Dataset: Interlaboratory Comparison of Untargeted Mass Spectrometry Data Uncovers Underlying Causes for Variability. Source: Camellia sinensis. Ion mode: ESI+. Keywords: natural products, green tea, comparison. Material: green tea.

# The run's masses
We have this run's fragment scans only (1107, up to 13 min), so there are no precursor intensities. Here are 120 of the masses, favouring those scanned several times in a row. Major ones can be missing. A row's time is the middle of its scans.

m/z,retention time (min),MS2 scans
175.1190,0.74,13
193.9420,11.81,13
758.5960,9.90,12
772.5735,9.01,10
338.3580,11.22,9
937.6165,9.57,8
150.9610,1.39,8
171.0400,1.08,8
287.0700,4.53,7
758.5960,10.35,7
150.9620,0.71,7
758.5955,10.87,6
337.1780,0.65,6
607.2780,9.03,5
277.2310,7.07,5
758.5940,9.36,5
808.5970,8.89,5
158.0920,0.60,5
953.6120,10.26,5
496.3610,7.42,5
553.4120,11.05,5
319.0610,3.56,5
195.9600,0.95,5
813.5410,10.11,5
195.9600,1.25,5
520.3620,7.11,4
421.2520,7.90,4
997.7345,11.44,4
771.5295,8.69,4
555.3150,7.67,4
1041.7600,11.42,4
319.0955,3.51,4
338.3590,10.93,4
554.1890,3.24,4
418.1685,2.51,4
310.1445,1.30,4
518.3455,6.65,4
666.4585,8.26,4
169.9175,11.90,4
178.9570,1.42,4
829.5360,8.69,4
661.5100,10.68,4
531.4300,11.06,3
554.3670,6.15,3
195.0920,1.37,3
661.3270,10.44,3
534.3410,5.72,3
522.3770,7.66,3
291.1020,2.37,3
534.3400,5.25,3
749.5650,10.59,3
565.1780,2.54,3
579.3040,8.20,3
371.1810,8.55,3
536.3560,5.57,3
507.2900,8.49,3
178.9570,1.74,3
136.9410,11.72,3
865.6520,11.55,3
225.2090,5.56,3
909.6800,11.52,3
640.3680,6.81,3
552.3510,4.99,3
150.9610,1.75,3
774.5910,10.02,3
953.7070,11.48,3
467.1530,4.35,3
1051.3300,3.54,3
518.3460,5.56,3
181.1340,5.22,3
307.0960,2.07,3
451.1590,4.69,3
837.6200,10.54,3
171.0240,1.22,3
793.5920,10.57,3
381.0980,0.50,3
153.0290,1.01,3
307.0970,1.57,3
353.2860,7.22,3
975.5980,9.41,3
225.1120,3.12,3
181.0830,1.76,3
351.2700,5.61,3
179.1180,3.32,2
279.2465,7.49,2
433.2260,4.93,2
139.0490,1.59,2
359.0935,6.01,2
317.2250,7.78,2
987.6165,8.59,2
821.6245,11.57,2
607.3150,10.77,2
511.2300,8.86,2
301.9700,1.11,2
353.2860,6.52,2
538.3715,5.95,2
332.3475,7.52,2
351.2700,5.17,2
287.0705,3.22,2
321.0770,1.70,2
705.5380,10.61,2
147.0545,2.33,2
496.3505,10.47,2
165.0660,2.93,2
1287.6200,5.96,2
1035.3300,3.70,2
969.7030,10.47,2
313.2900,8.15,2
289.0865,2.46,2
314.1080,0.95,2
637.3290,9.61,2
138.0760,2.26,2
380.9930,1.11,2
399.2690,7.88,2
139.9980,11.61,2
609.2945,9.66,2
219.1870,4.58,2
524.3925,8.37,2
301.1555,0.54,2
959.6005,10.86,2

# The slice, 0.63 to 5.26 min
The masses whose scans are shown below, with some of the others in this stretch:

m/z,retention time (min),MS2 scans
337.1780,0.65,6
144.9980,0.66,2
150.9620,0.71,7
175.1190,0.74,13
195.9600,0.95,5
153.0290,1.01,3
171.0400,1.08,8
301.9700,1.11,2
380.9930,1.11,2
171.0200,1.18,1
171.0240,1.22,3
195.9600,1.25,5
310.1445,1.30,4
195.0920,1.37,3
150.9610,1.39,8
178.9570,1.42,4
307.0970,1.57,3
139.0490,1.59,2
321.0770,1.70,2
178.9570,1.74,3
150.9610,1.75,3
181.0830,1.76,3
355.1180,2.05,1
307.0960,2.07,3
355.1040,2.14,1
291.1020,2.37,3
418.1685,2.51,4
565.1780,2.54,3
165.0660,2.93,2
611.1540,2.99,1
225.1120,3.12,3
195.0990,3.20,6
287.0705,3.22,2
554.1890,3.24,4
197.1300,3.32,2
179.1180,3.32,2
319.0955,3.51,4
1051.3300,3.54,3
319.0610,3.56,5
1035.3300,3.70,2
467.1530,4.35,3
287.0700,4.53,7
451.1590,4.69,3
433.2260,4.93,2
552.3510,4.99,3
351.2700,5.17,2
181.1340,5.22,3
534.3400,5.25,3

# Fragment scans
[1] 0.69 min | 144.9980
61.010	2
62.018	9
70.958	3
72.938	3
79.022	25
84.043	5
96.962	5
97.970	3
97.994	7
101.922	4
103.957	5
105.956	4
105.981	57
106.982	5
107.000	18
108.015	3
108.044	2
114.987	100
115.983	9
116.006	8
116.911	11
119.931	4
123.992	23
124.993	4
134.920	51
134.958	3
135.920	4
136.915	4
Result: Likely inorganic or metal-containing ion. Confidence 0.80.

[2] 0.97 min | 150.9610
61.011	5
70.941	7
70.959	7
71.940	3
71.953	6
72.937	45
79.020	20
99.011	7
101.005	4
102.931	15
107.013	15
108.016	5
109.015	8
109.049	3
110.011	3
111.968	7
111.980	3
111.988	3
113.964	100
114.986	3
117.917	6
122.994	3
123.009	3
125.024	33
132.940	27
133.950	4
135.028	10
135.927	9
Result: Likely inorganic or metal-containing ion. Confidence 0.80.

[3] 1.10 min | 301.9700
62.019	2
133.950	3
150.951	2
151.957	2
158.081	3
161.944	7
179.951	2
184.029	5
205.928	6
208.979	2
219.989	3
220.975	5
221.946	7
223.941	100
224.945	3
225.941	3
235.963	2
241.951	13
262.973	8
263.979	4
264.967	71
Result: Likely inorganic or metal-containing ion. Confidence 0.80.

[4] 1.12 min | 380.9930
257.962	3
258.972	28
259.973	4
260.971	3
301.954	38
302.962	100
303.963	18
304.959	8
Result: Likely inorganic or metal-containing ion. Confidence 0.80.

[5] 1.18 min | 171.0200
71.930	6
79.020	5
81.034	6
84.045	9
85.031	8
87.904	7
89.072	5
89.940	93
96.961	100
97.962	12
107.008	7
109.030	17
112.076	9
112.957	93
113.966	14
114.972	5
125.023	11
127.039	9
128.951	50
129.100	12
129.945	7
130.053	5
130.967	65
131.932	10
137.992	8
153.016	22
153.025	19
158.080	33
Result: Likely inorganic or metal-containing ion. Confidence 0.80.

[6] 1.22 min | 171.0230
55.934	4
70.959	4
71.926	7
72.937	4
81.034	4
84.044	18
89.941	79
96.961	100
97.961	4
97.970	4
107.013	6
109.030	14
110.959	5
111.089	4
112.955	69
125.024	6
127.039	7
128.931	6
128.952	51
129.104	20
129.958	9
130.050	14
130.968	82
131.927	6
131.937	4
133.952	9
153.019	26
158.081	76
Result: Likely inorganic or metal-containing ion. Confidence 0.80.

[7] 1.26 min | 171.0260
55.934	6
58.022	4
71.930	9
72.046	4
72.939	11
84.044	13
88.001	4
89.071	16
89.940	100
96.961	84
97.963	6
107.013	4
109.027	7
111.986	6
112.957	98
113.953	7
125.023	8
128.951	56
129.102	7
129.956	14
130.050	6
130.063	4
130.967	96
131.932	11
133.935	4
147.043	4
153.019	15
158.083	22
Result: Likely inorganic or metal-containing ion. Confidence 0.80.

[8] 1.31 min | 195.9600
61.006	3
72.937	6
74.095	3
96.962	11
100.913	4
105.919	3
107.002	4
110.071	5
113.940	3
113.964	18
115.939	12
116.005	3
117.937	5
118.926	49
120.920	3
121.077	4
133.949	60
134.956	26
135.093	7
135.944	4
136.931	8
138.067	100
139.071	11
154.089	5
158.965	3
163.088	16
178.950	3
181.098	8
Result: Likely inorganic or metal-containing ion. Confidence 0.80.

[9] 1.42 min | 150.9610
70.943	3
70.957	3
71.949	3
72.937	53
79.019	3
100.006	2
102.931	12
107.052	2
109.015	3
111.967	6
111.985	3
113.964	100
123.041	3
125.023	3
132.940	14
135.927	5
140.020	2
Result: Likely inorganic or metal-containing ion. Confidence 0.80.

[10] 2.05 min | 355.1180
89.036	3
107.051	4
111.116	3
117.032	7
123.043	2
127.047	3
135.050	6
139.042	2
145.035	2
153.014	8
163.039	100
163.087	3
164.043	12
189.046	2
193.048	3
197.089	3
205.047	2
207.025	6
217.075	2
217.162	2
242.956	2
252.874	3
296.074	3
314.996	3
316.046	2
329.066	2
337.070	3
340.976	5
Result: Ion formula probably C20H19O6+. A better scan would help confirm this. Confidence 0.79.
Assigned peaks:
- m/z 163.039 C9H7O3+ loss of C11H12O3
- m/z 117.032 C8H5O+
- m/z 107.051 C7H7O+

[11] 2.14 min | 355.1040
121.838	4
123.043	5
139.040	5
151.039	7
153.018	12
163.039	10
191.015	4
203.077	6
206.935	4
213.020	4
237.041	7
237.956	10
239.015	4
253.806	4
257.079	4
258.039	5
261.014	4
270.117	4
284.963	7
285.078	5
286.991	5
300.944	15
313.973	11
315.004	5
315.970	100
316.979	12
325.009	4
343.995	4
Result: Ion formula probably C16H19O9+. A better scan would help confirm this. Much of the strong signal is not assigned to this ion.

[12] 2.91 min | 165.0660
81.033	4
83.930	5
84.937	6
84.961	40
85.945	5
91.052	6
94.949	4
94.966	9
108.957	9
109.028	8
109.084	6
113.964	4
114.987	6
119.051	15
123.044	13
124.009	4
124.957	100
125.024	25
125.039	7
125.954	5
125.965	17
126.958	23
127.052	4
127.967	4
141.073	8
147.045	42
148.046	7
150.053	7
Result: Likely inorganic or metal-containing ion. A better scan would help confirm this. Confidence 0.78.

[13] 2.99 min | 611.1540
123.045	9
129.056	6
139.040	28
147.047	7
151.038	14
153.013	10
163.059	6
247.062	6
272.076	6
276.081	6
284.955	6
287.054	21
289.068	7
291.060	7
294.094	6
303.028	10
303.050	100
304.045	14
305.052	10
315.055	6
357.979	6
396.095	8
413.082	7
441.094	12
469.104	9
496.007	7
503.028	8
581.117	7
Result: Ion formula probably C27H31O16+. A better scan would help confirm this. Confidence 0.90.
Assigned peaks:
- m/z 581.117 C25H25O16+ loss of C2H6
- m/z 315.055 C9H15O12+
- m/z 303.050 C15H11O7+
- m/z 289.068 C15H13O6+
- m/z 287.054 C15H11O6+
- m/z 247.062 C13H11O5+
- m/z 163.059 C6H11O5+
- m/z 151.038 C8H7O3+
- m/z 139.040 C7H7O3+
- m/z 123.045 C7H7O2+

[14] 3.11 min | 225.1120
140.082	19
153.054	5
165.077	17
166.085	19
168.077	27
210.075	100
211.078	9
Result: Ion formula probably C12H17O4+. A better scan would help confirm this.

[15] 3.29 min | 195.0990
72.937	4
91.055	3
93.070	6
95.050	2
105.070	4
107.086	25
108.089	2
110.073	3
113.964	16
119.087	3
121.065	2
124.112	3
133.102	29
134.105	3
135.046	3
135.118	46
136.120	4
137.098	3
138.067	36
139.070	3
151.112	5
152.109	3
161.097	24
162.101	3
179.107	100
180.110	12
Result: Ion formula probably C9H16NaO3+. The call may need more than this one scan. Much of the strong signal is not assigned to this ion.

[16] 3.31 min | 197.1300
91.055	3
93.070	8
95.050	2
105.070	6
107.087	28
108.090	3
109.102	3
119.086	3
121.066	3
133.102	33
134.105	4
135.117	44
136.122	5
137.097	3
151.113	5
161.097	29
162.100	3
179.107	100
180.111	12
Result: Ion formula probably C10H17N2O2+.

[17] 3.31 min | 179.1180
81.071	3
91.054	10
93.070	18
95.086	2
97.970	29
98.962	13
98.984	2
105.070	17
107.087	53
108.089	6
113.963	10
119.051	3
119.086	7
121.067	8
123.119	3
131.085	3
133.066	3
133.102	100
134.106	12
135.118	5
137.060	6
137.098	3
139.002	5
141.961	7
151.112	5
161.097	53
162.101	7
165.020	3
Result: Ion formula C10H15N2O+; adduct and structure open.

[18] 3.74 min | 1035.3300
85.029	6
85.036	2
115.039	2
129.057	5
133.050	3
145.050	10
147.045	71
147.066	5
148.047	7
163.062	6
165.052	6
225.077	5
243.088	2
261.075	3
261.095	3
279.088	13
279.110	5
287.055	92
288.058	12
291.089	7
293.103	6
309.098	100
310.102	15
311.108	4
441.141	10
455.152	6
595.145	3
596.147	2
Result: Ion formula probably C48H59O25+. Confidence 0.65.
Assigned peaks:
- m/z 309.098 C15H17O7+
- m/z 293.103 C15H17O6+
- m/z 291.089 C8H19O11+
- m/z 287.055 C15H11O6+
- m/z 279.088 C14H15O6+
- m/z 225.077 C11H13O5+
- m/z 147.066 C6H11O4+
- m/z 147.045 C9H7O2+
- m/z 145.050 C6H9O4+
- m/z 85.029 C4H5O2+

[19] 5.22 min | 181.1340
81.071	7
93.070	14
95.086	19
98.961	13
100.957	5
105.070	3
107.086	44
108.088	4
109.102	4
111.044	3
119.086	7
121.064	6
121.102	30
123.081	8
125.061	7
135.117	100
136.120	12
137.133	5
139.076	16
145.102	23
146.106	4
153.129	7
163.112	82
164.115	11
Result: Ion formula probably C10H17N2O+. This ion alone may not settle the call.

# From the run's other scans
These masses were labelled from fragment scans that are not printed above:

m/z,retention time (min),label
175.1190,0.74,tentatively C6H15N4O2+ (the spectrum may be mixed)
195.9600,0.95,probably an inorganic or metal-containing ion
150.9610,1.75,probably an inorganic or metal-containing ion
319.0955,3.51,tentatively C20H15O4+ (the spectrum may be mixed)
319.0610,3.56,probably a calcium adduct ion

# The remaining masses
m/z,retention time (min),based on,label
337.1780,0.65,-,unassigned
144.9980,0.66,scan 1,probably an inorganic or metal-containing ion
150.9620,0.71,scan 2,probably an inorganic or metal-containing ion
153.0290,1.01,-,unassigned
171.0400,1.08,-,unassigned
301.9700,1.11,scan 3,probably an inorganic or metal-containing ion
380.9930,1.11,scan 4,probably an inorganic or metal-containing ion
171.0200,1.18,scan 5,probably an inorganic or metal-containing ion
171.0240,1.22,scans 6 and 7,probably an inorganic or metal-containing ion
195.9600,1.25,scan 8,probably an inorganic or metal-containing ion
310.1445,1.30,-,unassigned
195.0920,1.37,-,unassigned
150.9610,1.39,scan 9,probably an inorganic or metal-containing ion
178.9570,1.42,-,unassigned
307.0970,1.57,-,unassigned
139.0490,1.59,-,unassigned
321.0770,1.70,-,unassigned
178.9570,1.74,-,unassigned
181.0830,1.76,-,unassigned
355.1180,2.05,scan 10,tentatively C20H19O6+
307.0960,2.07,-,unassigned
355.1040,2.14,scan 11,tentatively C16H19O9+ (the spectrum may be mixed)
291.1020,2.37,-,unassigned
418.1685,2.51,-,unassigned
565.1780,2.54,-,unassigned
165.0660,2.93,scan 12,probably an inorganic or metal-containing ion
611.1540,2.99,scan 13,tentatively C27H31O16+
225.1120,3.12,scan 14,tentatively C12H17O4+
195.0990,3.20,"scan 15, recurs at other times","tentatively C9H16NaO3+ (the spectrum may be mixed) (perhaps background, or a peak's tail)"
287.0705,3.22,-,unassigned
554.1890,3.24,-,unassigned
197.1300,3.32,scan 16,tentatively C10H17N2O2+
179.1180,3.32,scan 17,probably C10H15N2O+
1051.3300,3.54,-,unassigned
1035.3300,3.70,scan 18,tentatively C48H59O25+
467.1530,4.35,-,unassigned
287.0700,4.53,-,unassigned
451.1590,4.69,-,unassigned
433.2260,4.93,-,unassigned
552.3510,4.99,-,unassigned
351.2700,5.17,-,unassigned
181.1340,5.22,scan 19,tentatively C10H17N2O+
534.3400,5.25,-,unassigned